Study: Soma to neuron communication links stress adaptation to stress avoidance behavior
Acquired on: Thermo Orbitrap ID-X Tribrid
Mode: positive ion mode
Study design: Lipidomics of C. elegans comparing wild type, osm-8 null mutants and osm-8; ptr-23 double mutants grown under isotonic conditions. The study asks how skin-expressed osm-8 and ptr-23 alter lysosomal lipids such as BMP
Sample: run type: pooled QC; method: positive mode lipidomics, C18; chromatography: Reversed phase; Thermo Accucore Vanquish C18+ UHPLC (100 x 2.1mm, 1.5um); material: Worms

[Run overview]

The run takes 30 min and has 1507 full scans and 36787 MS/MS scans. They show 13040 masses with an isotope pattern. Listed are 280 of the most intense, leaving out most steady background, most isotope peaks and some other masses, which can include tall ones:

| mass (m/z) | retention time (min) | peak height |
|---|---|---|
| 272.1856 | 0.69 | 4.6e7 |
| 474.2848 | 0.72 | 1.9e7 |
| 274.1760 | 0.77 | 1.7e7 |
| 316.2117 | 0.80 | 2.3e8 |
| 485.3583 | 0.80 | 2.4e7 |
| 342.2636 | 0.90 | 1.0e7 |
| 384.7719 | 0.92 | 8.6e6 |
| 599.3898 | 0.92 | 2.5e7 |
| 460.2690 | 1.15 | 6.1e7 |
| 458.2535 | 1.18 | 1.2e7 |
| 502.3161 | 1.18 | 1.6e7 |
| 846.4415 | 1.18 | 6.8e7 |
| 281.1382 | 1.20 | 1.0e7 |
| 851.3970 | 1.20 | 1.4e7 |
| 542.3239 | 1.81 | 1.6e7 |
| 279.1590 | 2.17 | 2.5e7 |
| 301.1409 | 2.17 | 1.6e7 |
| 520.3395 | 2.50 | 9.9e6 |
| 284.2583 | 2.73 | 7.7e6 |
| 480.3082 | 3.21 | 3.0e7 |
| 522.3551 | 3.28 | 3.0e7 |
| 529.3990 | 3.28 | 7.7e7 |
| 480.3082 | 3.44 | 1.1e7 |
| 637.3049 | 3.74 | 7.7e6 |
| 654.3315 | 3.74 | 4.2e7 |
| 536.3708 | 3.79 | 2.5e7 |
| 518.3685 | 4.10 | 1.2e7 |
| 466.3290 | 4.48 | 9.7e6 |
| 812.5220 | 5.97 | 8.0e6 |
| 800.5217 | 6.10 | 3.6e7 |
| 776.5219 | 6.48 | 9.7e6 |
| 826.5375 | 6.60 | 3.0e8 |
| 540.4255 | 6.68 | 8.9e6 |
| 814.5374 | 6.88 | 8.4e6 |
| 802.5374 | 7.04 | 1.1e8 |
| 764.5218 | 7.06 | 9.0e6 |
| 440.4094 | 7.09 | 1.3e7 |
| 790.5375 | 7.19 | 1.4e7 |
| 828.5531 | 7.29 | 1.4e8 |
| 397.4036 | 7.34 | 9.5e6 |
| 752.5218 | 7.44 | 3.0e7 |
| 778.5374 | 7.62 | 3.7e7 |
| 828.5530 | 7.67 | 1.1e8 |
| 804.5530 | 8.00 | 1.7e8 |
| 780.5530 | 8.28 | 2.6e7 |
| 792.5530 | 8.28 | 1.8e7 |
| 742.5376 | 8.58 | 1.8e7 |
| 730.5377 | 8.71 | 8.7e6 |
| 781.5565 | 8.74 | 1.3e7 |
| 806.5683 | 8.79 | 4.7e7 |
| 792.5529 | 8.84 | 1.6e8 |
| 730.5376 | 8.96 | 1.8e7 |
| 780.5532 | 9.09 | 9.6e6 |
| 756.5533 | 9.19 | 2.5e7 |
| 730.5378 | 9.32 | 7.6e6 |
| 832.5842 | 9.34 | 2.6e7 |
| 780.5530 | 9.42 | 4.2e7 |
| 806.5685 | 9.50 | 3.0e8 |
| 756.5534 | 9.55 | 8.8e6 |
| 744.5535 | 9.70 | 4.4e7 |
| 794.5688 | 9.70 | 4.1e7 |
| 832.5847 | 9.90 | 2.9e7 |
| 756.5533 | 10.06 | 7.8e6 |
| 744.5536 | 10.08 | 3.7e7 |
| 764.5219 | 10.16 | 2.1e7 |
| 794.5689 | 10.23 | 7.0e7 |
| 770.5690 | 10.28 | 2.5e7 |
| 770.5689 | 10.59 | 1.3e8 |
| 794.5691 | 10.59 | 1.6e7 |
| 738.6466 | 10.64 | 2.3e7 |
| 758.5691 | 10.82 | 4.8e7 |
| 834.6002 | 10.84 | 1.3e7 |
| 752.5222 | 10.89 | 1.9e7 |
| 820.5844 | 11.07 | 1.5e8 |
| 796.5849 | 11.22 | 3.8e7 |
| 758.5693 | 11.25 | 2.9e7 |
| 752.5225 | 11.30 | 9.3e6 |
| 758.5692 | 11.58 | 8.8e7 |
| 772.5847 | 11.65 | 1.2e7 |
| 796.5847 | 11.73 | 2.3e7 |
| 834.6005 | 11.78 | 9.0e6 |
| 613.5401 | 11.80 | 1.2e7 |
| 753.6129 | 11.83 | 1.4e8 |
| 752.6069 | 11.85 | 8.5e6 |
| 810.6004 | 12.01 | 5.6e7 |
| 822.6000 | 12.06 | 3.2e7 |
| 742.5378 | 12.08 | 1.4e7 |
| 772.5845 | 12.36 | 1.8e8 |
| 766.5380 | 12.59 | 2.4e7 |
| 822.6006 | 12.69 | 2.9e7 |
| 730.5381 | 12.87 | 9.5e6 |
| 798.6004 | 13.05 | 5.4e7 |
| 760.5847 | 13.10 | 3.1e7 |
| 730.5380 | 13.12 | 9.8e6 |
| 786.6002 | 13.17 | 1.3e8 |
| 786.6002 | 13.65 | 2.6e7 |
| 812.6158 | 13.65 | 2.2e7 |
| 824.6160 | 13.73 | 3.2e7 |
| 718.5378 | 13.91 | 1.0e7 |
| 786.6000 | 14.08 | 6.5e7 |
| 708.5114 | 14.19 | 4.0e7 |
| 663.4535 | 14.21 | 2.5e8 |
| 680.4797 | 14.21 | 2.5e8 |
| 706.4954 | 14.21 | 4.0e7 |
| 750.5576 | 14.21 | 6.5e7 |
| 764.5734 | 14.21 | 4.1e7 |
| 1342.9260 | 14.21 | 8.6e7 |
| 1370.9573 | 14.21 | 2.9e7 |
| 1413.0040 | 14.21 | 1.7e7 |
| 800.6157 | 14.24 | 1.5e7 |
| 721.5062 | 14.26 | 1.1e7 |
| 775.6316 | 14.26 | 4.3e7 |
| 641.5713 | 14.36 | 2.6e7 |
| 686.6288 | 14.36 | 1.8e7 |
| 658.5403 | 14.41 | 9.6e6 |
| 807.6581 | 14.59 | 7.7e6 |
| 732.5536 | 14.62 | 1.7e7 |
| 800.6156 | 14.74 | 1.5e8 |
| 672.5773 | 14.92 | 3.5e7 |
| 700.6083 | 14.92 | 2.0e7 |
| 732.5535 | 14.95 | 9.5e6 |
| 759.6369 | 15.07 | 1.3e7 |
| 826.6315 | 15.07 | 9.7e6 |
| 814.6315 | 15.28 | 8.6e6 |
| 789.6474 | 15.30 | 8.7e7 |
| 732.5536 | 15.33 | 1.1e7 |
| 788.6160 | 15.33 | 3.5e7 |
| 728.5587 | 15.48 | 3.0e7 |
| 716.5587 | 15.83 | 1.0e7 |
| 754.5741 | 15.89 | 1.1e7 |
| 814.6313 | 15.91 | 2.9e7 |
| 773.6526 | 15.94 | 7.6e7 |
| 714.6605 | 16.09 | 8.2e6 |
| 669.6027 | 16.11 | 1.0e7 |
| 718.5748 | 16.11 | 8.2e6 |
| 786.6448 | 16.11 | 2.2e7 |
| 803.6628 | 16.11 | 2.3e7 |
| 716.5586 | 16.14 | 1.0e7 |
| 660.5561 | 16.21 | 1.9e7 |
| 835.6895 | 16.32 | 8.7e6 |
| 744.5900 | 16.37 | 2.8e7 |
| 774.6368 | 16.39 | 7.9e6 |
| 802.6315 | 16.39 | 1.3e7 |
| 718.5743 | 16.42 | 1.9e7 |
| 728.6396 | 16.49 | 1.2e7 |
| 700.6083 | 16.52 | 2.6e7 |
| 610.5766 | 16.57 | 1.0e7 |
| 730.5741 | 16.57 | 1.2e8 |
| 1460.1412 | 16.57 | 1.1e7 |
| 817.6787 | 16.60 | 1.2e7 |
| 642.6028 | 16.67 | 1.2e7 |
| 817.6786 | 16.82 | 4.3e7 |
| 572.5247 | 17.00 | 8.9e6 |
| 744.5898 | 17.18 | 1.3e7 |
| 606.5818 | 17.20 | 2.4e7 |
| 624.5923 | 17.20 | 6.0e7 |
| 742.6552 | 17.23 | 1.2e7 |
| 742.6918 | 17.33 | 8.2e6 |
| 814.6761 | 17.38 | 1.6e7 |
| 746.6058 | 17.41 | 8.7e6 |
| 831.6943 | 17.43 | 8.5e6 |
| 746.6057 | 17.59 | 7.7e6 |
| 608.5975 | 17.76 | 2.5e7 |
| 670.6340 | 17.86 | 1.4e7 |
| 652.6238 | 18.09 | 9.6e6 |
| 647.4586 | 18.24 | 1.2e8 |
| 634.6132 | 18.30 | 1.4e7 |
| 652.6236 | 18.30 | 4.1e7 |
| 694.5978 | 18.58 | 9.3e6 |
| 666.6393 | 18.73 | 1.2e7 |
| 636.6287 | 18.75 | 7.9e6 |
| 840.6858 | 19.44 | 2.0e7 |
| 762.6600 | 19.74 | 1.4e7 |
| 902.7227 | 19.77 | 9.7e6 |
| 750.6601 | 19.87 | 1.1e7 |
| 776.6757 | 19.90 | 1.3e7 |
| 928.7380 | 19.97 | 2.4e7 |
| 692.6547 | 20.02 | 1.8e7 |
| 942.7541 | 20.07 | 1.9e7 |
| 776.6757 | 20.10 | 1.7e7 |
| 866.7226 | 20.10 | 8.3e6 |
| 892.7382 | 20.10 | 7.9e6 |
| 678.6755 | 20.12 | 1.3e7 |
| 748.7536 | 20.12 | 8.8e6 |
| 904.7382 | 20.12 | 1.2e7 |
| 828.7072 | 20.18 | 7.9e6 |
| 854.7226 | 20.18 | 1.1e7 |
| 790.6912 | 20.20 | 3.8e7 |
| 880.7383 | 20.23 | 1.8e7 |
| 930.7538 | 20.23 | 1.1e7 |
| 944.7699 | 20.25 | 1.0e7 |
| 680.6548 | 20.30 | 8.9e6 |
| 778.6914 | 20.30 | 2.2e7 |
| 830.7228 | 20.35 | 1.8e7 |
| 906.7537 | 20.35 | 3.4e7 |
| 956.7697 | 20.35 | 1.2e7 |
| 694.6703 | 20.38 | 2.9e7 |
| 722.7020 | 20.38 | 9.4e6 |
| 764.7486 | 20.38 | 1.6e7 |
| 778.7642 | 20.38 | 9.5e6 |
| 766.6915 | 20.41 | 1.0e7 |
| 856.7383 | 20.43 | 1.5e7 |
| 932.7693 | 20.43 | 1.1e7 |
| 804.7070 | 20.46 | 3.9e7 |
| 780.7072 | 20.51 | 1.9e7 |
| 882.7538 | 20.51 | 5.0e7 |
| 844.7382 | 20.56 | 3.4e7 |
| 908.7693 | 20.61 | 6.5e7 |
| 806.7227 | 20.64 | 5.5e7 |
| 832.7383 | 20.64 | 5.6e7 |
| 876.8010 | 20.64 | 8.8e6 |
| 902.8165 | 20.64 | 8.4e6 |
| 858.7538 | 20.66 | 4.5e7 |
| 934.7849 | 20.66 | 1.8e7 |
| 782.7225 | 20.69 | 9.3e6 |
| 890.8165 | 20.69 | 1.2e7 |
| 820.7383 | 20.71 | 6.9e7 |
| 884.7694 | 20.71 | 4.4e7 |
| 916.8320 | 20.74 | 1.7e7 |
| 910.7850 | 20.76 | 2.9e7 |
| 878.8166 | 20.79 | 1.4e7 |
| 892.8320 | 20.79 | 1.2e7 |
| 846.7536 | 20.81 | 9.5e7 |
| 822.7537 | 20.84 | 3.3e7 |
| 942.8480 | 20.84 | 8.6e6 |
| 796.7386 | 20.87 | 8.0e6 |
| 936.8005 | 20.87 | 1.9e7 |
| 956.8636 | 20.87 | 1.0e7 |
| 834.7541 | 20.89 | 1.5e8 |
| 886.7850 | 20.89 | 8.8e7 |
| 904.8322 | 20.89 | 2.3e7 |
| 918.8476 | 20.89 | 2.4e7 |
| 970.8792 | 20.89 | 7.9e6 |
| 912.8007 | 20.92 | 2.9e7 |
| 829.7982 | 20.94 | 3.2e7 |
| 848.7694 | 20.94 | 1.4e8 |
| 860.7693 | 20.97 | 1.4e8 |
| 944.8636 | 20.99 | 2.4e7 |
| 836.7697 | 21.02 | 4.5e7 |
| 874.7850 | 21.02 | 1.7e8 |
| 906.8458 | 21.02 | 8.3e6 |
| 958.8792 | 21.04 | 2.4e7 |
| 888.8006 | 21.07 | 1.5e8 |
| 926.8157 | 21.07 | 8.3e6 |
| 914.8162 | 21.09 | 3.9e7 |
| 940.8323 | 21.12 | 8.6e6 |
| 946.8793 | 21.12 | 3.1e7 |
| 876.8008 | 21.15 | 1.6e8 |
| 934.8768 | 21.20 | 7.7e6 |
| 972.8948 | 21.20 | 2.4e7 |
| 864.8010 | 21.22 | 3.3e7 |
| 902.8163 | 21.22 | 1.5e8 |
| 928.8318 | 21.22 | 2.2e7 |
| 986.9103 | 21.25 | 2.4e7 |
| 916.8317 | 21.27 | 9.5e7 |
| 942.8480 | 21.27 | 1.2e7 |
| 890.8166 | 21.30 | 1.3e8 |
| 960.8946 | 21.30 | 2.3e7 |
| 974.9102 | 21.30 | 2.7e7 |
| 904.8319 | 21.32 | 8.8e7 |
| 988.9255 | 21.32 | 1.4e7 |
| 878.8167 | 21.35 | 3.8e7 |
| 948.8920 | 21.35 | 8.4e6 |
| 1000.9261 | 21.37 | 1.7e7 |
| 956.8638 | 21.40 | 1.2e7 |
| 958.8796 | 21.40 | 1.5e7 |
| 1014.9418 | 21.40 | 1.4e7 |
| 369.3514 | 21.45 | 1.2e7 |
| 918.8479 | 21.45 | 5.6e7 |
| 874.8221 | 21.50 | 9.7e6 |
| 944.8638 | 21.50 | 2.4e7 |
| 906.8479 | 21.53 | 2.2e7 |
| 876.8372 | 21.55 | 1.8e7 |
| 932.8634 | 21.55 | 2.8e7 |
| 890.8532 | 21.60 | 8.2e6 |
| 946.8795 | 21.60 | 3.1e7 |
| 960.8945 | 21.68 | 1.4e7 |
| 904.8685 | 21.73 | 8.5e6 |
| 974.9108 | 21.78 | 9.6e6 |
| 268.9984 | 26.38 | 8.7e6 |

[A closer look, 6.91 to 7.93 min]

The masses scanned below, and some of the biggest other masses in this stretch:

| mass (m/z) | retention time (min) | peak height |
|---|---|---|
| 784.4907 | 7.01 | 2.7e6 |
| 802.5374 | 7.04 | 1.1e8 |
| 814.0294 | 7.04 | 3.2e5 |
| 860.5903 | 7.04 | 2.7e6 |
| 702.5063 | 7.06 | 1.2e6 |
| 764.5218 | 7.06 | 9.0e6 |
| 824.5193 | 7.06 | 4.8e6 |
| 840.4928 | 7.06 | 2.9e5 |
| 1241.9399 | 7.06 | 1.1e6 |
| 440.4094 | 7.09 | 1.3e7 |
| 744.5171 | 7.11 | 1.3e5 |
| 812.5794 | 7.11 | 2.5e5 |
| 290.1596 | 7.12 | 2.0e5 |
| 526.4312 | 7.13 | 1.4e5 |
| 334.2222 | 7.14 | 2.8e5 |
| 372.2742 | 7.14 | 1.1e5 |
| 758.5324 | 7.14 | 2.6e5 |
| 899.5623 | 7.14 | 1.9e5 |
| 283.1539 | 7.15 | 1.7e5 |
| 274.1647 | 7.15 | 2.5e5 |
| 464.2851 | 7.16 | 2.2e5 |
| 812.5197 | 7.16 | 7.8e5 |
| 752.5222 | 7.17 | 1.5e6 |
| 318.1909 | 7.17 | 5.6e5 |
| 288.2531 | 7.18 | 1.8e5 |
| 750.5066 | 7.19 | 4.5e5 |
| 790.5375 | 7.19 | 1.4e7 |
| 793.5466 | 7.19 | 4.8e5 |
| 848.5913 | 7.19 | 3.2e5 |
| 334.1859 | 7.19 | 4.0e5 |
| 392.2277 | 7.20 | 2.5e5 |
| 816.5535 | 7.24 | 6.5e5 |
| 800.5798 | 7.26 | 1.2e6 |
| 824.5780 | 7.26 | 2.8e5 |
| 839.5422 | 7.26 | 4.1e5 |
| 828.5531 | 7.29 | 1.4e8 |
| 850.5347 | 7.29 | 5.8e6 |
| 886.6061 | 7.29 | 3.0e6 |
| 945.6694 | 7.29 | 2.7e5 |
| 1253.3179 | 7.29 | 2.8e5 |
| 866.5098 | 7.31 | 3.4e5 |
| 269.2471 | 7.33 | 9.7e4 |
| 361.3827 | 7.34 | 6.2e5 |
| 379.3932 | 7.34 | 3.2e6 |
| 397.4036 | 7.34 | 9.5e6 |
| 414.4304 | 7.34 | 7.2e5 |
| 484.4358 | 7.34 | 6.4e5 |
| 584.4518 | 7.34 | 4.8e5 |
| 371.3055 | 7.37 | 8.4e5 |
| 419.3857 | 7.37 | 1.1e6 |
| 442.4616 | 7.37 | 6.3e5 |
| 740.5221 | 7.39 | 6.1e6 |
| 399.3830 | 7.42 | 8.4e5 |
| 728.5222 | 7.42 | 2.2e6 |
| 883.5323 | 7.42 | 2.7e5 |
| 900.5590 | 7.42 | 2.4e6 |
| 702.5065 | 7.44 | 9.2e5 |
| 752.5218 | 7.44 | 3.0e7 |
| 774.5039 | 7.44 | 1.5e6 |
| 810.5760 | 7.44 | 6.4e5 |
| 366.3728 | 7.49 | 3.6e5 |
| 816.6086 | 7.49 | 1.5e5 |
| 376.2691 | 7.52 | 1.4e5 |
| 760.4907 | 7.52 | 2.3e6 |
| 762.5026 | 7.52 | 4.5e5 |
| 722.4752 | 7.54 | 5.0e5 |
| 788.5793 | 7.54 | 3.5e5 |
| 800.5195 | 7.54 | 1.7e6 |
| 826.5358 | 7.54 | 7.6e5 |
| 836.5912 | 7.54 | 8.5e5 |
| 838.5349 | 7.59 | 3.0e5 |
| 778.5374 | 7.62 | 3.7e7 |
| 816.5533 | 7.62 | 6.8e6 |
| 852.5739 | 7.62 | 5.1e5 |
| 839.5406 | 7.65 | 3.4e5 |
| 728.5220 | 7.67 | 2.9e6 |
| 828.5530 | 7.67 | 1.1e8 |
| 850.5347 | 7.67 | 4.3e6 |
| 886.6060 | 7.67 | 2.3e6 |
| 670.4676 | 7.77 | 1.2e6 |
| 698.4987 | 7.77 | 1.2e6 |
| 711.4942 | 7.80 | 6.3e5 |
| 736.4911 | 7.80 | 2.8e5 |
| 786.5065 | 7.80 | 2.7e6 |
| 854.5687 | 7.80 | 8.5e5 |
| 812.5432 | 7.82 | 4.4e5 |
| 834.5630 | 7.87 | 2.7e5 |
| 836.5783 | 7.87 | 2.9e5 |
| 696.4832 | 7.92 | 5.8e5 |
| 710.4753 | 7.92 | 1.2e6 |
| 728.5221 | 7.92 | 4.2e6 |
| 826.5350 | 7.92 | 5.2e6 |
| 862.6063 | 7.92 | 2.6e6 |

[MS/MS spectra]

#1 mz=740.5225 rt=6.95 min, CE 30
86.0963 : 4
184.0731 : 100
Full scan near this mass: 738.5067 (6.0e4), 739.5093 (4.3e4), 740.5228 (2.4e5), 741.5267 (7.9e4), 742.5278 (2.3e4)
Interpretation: Composition C41H75NO8P+; not identified further. Likely class: Glycerophospholipids.
Assigned peaks:
- m/z 184.0731 C5H15NO4P+

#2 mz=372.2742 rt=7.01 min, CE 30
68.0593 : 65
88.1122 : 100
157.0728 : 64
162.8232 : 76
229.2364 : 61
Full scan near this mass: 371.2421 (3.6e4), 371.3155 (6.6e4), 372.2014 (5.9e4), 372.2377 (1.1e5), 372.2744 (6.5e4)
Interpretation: Composition C20H38NO5+; not identified further. This scan alone may not settle the call. The spectrum may be mixed.

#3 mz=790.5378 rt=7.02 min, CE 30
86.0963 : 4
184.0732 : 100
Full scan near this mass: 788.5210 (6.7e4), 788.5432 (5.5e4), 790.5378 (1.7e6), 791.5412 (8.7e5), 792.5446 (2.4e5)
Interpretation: Tentative composition C45H77NO8P+.
Assigned peaks:
- m/z 184.0732 C5H15NO4P+

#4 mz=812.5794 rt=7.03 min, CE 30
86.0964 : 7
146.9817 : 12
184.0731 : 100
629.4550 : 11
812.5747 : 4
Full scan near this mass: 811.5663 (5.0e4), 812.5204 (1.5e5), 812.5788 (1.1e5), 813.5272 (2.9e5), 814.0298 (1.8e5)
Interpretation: Tentative composition C45H83NO9P+.
Assigned peaks:
- m/z 812.5747 C45H83NO9P+ (precursor)
- m/z 184.0731 C5H15NO4P+
- m/z 86.0964 C5H12N+

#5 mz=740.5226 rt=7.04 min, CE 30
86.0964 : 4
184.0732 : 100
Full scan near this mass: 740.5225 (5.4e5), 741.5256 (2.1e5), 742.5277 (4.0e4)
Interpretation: Composition C41H75NO8P+; not identified further. Likely class: Glycerophospholipids.
Assigned peaks:
- m/z 184.0732 C5H15NO4P+

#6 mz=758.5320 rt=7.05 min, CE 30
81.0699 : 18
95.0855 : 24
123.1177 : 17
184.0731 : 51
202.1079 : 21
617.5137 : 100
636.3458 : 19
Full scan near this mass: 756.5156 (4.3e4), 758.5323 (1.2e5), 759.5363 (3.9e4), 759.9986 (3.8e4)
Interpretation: Composition C41H77NO9P+; not identified further.
Assigned peaks:
- m/z 617.5137 C39H69O5+
- m/z 202.1079 C9H16NO4+
- m/z 184.0731 C5H15NO4P+
- m/z 95.0855 C7H11+
- m/z 81.0699 C6H9+

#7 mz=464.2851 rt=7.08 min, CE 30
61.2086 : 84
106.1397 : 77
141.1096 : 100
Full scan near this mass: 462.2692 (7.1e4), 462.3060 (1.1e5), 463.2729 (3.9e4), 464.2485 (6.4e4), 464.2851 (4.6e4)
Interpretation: Tentative composition C22H42NO9+. This ion alone may not settle the call. Much of the strong signal is not assigned to this ion. The spectrum may be mixed.

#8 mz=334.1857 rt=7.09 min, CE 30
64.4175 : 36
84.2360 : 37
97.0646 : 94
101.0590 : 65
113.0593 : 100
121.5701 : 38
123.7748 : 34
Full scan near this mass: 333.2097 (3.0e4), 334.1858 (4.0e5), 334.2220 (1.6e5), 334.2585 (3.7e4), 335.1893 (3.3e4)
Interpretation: Tentative composition C15H28NO7+.
Assigned peaks:
- m/z 113.0593 C6H9O2+
- m/z 101.0590 C5H9O2+
- m/z 97.0646 C6H9O+

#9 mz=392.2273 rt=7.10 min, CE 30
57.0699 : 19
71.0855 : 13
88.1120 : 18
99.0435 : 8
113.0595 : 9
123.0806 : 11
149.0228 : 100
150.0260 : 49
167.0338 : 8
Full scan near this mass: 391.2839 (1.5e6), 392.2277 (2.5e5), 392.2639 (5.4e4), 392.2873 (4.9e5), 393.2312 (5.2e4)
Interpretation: Tentative composition C18H34NO8+. This spectrum alone may not be enough to confirm it. The spectrum may be mixed.
Assigned peaks:
- m/z 167.0338 C8H7O4+
- m/z 149.0228 C8H5O3+
- m/z 123.0806 C8H11O+
- m/z 113.0595 C6H9O2+
- m/z 99.0435 C5H7O2+
- m/z 71.0855 C5H11+
- m/z 57.0699 C4H9+

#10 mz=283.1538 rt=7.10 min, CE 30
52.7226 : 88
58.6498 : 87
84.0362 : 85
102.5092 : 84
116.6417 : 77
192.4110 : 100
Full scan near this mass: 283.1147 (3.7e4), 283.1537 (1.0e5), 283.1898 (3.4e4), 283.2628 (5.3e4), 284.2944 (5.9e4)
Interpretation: Tentative composition C15H23O5+. This ion alone may not settle the call. Much of the strong signal is not assigned to this ion. The spectrum may be mixed.

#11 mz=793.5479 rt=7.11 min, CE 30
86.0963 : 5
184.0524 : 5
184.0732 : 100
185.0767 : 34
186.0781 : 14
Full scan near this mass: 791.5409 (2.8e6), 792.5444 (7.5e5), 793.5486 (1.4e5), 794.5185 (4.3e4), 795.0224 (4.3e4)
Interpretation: A weak lead: PC 36:7, C44H74NO8P, [M+NH4]+. This scan alone may not settle the call.
Assigned peaks:
- m/z 184.0732 C5H15NO4P+
- m/z 86.0963 C5H12N+

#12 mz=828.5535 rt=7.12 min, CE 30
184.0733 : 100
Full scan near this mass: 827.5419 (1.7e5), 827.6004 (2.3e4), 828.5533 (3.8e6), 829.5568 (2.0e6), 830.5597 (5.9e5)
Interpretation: Likely formula C48H78NO8P ([M+H]+, ion C48H79NO8P+). Likely class: Glycerophospholipids.
Assigned peaks:
- m/z 184.0733 C5H15NO4P+

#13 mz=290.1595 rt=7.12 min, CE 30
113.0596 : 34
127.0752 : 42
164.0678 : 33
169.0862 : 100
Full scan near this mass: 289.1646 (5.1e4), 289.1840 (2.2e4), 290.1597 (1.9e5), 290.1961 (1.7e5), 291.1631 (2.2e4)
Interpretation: Composition C13H24NO6+; not identified further. This scan alone may not settle the call.
Assigned peaks:
- m/z 169.0862 C9H13O3+
- m/z 127.0752 C7H11O2+
- m/z 113.0596 C6H9O2+

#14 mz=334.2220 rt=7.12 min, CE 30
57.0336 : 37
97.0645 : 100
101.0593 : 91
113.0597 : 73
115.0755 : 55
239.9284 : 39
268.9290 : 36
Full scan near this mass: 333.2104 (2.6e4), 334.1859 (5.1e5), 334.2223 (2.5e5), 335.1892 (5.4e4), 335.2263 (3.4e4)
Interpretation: Tentative composition C16H32NO6+. The spectrum may be mixed.
Assigned peaks:
- m/z 115.0755 C6H11O2+
- m/z 113.0597 C6H9O2+
- m/z 101.0593 C5H9O2+
- m/z 97.0645 C6H9O+
- m/z 57.0336 C3H5O+

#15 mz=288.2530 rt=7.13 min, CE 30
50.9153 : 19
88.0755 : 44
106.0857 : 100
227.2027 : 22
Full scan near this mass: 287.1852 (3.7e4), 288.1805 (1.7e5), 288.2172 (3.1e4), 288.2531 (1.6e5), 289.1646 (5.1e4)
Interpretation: Lauryl diethanolamide, CCCCCCCCCCCC(=O)N(CCO)CCO or a close isomer (C16H33NO3, [M+H]+).
Structure candidates for C16H33NO3 [M+H]+, most likely first:
- Lauryl diethanolamide, CCCCCCCCCCCC(=O)N(CCO)CCO (16%)
- other (84%)
Assigned peaks:
- m/z 106.0857 C4H12NO2+
- m/z 88.0755 C4H10NO+

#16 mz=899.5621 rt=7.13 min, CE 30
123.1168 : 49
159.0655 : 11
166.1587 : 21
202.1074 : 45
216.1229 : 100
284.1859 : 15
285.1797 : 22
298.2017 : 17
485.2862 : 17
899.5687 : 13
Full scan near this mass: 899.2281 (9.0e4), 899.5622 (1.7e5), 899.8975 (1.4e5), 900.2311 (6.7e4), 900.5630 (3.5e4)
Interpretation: Small ions: 166.1587 C11H20N+, 123.1168 C9H15+. No formula scored well. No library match. The spectrum may be mixed.

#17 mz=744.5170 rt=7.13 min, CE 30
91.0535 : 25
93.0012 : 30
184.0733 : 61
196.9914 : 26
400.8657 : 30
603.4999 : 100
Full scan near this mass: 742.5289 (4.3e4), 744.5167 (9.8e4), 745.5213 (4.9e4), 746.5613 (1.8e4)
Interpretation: Tentative composition C40H75NO9P+.

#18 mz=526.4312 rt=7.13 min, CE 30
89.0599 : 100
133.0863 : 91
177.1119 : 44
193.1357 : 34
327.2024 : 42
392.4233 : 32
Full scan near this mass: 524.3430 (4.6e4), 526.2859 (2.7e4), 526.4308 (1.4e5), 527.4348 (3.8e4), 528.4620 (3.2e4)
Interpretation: Likely formula C27H56O8 ([M+NH4]+, ion C27H60NO8+).
Structure candidates for C27H56O8 [M+NH4]+, most likely first:
- CCCCCCCCCCCCCOCCOCCOCCOCCOCCOCCOCCO (19%)
- CCCCCCCCCCCC(C)OCCOCCOCCOCCOCCOCCOCCO (in silico) (10%)
- other (71%)

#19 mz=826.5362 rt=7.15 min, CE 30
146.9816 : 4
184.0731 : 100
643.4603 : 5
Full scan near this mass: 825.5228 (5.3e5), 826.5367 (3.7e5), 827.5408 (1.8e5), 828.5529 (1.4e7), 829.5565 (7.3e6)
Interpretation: Lipid PC 40:10 (C48H76NO8P, [M+H]+); chains and positions are not fixed.
Assigned peaks:
- m/z 184.0731 C5H15NO4P+

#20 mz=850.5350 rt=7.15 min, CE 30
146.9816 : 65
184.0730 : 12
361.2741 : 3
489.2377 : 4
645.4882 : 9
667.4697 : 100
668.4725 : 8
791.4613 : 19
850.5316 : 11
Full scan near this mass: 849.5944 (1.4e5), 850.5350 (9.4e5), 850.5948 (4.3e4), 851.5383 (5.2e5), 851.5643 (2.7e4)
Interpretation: Appears at about the same time as scan 12, and together they fit one molecule, C48H78NO8P, as [M+H]+ there and [M+Na]+ here. That would make the ion C48H78NNaO8P+.
Assigned peaks:
- m/z 850.5316 C48H78NNaO8P+ (precursor)
- m/z 791.4613 C45H69NaO8P+
- m/z 645.4882 C43H65O4+
- m/z 146.9816 C2H5NaO4P+

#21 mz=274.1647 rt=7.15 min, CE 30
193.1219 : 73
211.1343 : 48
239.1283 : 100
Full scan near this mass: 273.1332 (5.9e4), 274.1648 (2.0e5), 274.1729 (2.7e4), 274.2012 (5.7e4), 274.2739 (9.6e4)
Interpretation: Composition C13H24NO5+; not identified further.
Assigned peaks:
- m/z 239.1283 C13H19O4+
- m/z 193.1219 C12H17O2+

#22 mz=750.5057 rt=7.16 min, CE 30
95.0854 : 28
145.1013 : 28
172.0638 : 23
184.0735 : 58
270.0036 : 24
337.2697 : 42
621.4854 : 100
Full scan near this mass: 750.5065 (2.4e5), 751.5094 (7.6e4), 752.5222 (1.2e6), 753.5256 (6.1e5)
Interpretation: [M+H]+ of PC 34:6, C42H72NO8P (rule-based lipid annotation). Only the total of carbons and double bonds is known.
Assigned peaks:
- m/z 184.0735 C5H15NO4P+
- m/z 145.1013 C11H13+
- m/z 95.0854 C7H11+

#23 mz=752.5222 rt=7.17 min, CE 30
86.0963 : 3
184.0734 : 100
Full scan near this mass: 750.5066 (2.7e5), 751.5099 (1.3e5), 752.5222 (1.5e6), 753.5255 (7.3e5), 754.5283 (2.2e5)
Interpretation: Likely formula C42H74NO8P ([M+H]+, ion C42H75NO8P+).
Assigned peaks:
- m/z 184.0734 C5H15NO4P+

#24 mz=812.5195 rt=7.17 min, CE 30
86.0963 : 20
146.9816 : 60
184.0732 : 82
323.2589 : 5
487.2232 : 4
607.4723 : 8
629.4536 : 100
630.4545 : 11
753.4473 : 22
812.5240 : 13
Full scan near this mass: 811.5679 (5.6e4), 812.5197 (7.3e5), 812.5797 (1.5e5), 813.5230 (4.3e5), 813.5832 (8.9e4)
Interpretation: Likely formula C45H76NO8P ([M+Na]+, ion C45H76NNaO8P+).
Assigned peaks:
- m/z 812.5240 C45H76NNaO8P+ (precursor)
- m/z 753.4473 C42H67NaO8P+
- m/z 607.4723 C40H63O4+
- m/z 487.2232 C27H36O6P+
- m/z 146.9816 C2H5NaO4P+
- m/z 86.0963 C5H12N+

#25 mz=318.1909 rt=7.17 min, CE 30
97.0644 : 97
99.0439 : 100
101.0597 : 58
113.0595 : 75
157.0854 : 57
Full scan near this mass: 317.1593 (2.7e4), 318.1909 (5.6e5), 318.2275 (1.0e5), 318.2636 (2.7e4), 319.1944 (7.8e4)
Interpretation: Composition C15H28NO6+; not identified further.
Assigned peaks:
- m/z 157.0854 C8H13O3+
- m/z 113.0595 C6H9O2+
- m/z 101.0597 C5H9O2+
- m/z 99.0439 C5H7O2+
- m/z 97.0644 C6H9O+

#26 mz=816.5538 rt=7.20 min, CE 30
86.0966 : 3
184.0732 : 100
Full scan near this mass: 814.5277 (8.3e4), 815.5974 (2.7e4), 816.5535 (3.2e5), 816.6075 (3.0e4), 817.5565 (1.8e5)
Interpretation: Composition C47H79NO8P+; not identified further.
Assigned peaks:
- m/z 184.0732 C5H15NO4P+

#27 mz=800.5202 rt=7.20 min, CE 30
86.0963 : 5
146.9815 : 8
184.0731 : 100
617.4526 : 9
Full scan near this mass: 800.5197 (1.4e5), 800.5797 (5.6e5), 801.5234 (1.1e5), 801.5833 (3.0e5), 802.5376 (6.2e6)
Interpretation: Likely formula C46H74NO8P ([M+H]+, ion C46H75NO8P+).
Assigned peaks:
- m/z 617.4526 C34H66O7P+
- m/z 184.0731 C5H15NO4P+
- m/z 86.0963 C5H12N+

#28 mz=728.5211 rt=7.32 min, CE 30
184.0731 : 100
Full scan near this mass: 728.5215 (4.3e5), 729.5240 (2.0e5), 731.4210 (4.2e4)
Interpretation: Lipid PC 32:3 (C40H74NO8P, [M+H]+); chains and positions are not fixed.
Assigned peaks:
- m/z 184.0731 C5H15NO4P+

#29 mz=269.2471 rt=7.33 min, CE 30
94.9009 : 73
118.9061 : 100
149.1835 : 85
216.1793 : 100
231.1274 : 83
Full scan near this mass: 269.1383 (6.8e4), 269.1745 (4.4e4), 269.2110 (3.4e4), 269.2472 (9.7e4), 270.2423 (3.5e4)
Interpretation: Composition C17H33O2+; not identified further. This scan alone may not settle the call. Much of the strong signal is not assigned to this ion. The spectrum may be mixed.

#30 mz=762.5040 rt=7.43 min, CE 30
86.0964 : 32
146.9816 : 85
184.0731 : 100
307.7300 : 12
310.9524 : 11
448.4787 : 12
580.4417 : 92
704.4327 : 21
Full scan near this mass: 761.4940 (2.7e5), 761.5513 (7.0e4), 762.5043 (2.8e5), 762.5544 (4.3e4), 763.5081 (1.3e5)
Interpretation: Tentative composition C41H74NNaO8P+. This scan alone may not settle the call.
Assigned peaks:
- m/z 146.9816 C2H5NaO4P+
- m/z 86.0964 C5H12N+

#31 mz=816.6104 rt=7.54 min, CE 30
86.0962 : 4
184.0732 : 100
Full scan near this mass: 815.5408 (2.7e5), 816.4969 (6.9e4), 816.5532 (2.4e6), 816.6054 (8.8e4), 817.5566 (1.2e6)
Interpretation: Tentative composition C45H87NO9P+. The spectrum may be mixed.
Assigned peaks:
- m/z 184.0732 C5H15NO4P+

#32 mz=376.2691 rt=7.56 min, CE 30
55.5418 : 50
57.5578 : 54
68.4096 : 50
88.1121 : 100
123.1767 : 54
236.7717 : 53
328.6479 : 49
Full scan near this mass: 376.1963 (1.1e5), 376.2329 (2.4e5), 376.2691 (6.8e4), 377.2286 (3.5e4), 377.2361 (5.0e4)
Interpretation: Composition C19H38NO6+; not identified further. This scan alone may not settle the call. Much of the strong signal is not assigned to this ion. The spectrum may be mixed.

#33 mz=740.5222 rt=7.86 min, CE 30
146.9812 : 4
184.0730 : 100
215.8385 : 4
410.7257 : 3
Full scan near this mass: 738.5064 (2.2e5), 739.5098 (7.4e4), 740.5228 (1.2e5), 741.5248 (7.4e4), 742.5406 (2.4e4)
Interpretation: Likely formula C41H74NO8P ([M+H]+, ion C41H75NO8P+).
Assigned peaks:
- m/z 184.0730 C5H15NO4P+

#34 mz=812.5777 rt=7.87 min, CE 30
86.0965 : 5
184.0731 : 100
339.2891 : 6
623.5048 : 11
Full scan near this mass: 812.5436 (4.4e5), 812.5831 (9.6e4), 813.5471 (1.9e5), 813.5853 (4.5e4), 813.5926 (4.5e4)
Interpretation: Tentative composition C45H83NO9P+. The spectrum may be mixed.
Assigned peaks:
- m/z 339.2891 C21H39O3+
- m/z 184.0731 C5H15NO4P+
- m/z 86.0965 C5H12N+

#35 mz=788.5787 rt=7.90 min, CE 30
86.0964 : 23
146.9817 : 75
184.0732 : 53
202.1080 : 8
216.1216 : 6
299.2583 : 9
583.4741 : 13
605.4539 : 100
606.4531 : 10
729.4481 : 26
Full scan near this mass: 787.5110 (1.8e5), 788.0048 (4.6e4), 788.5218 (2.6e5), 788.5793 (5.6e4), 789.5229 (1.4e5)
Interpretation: A weak lead: PS O-37:2, C43H82NO9P, [M+H]+. This scan alone may not settle the call. The spectrum may be mixed.
Assigned peaks:
- m/z 605.4539 C33H66O7P+
- m/z 299.2583 C18H35O3+
- m/z 216.1216 C10H18NO4+
- m/z 184.0732 C5H15NO4P+
- m/z 86.0964 C5H12N+

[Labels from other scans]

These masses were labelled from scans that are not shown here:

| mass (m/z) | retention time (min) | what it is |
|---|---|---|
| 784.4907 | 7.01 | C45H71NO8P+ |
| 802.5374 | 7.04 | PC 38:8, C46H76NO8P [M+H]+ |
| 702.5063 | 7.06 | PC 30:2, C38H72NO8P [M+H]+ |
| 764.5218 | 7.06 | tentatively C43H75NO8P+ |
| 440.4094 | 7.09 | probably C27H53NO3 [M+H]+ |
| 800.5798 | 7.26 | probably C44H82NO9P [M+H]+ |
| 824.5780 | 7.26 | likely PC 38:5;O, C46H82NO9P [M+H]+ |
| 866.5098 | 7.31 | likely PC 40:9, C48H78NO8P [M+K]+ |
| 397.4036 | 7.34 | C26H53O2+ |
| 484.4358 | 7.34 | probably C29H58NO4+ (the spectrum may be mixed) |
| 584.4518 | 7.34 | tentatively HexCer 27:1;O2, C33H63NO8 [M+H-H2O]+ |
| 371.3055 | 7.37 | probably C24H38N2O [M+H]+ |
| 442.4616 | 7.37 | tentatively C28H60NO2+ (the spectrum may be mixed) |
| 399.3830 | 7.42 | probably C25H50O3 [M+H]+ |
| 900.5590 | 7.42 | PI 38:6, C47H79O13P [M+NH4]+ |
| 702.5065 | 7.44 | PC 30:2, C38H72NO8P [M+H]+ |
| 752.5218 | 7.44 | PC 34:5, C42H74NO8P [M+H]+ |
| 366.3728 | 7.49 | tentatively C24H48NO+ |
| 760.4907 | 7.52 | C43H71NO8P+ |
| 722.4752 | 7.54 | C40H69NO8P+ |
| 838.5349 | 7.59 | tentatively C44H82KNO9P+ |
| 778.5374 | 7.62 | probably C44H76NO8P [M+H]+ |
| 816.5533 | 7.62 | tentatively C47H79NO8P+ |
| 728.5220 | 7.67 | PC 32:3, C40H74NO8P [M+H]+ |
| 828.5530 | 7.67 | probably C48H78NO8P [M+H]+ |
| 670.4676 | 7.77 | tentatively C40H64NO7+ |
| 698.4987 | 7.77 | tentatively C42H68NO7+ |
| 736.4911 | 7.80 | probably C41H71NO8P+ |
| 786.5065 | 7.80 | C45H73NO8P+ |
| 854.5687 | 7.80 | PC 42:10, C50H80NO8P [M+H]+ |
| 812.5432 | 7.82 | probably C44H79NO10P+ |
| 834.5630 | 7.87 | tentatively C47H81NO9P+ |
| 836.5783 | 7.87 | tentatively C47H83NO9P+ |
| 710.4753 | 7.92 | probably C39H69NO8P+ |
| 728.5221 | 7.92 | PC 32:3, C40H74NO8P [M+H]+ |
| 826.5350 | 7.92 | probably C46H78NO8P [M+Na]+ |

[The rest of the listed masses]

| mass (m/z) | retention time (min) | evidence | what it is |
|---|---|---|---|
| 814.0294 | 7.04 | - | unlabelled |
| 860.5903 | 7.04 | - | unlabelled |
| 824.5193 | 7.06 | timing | probably [M+Na]+ of the molecule that gives 802.5374 (PC 38:8) |
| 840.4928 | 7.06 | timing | probably [M+K]+ of the molecule that gives 802.5374 (PC 38:8) |
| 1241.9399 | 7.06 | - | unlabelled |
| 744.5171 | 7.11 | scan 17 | tentatively C40H75NO9P+ |
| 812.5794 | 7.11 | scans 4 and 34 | tentatively C45H83NO9P+ |
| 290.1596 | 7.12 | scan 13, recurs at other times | probably C13H24NO6+ (perhaps background, or a peak's tail) |
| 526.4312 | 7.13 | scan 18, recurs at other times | probably C27H56O8 [M+NH4]+ (perhaps background, or a peak's tail) |
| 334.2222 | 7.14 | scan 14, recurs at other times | tentatively C16H32NO6+ (the spectrum may be mixed) (perhaps background, or a peak's tail) |
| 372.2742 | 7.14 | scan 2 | probably C20H38NO5+ (the spectrum may be mixed) |
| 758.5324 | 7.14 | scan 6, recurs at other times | C41H77NO9P+ (perhaps background, or a peak's tail) |
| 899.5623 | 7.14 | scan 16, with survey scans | probably an isotope peak of 899.2278 |
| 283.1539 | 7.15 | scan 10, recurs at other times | tentatively C15H23O5+ (the spectrum may be mixed) (perhaps background, or a peak's tail) |
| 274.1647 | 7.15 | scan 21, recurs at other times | C13H24NO5+ (perhaps background, or a peak's tail) |
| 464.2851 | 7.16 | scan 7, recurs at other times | tentatively C22H42NO9+ (the spectrum may be mixed) (perhaps background, or a peak's tail) |
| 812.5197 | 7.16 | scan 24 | probably C45H76NO8P [M+Na]+ |
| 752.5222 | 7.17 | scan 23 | probably C42H74NO8P [M+H]+ |
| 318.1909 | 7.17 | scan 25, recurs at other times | C15H28NO6+ (perhaps background, or a peak's tail) |
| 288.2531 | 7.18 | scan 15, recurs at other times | Lauryl diethanolamide or an isomer, C16H33NO3 [M+H]+, usually a lab contaminant (perhaps background, or a peak's tail) |
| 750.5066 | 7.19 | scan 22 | PC 34:6, C42H72NO8P [M+H]+ |
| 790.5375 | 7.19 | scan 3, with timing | probably [M+H]+ of the molecule that gives 812.5197 (C45H76NO8P) |
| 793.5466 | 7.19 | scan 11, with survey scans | probably an isotope peak of 790.5375, and not the ion that its scan alone suggests |
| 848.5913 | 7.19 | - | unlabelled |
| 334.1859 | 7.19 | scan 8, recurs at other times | tentatively C15H28NO7+ (perhaps background, or a peak's tail) |
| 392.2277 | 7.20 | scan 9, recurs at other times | tentatively C18H34NO8+ (the spectrum may be mixed) (perhaps background, or a peak's tail) |
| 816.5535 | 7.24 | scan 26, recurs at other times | C47H79NO8P+ (perhaps background, or a peak's tail) |
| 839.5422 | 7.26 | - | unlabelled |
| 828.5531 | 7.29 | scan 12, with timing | probably [M+H]+ of the molecule that gives 866.5098 (likely PC 40:9) |
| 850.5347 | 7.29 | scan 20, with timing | probably [M+Na]+ of the molecule that gives 866.5098 (likely PC 40:9) |
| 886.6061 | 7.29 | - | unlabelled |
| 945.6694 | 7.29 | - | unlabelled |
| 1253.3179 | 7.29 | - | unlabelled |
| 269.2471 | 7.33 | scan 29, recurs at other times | probably C17H33O2+ (the spectrum may be mixed) (perhaps background, or a peak's tail) |
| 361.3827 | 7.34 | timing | probably [M+H-2H2O]+ of the molecule that gives 397.4036 (C26H52O2) |
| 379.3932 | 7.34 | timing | probably [M+H-H2O]+ of the molecule that gives 397.4036 (C26H52O2) |
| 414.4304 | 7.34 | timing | probably [M+NH4]+ of the molecule that gives 397.4036 (C26H52O2) |
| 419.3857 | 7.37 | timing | probably [M+Na]+ of the molecule that gives 397.4036 (C26H52O2) |
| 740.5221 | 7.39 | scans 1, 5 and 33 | probably C41H74NO8P [M+H]+ |
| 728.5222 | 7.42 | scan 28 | PC 32:3, C40H74NO8P [M+H]+ |
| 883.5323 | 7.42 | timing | probably [M+H]+ of the molecule that gives 900.5590 (PI 38:6) |
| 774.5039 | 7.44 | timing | probably [M+Na]+ of the molecule that gives 752.5218 (PC 34:5) |
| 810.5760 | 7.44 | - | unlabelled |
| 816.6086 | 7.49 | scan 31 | tentatively C45H87NO9P+ (the spectrum may be mixed) |
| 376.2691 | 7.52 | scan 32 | probably C19H38NO6+ (the spectrum may be mixed) |
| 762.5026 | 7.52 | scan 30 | tentatively C41H74NNaO8P+ |
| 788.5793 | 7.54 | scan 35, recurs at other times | tentatively PS O-37:2, C43H82NO9P [M+H]+ (the spectrum may be mixed) (perhaps background, or a peak's tail) |
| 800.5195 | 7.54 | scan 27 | probably C46H74NO8P [M+H]+ |
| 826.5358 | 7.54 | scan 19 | PC 40:10, C48H76NO8P [M+H]+ |
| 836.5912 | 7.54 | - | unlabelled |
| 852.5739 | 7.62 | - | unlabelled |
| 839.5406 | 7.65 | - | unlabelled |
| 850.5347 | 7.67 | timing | probably [M+Na]+ of the molecule that gives 828.5530 (C48H78NO8P) |
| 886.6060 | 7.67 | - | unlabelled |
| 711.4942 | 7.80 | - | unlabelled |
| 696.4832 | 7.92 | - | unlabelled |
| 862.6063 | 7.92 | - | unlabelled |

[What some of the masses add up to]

- At 7.04 min, 3 masses probably come from one molecule, PC 38:8 (C46H76NO8P): 802.5374 [M+H]+, 824.5193 [M+Na]+ and 840.4928 [M+K]+.
- At 7.16 min, 2 masses probably come from one molecule, C45H76NO8P: 812.5197 [M+Na]+ and 790.5375 [M+H]+.
- At 7.31 min, 3 masses probably come from one molecule, likely PC 40:9 (C48H78NO8P): 866.5098 [M+K]+, 828.5531 [M+H]+ and 850.5347 [M+Na]+.
- At 7.34 min, 5 masses probably come from one molecule, C26H52O2: 397.4036 [M+H]+, 419.3857 [M+Na]+, 414.4304 [M+NH4]+, 379.3932 [M+H-H2O]+ and 361.3827 [M+H-2H2O]+.
- At 7.42 min, 2 masses probably come from one molecule, PI 38:6 (C47H79O13P): 900.5590 [M+NH4]+ and 883.5323 [M+H]+.
- At 7.44 min, 2 masses probably come from one molecule, PC 34:5 (C42H74NO8P): 752.5218 [M+H]+ and 774.5039 [M+Na]+.
- At 7.67 min, 2 masses probably come from one molecule, C48H78NO8P: 828.5530 [M+H]+ and 850.5347 [M+Na]+.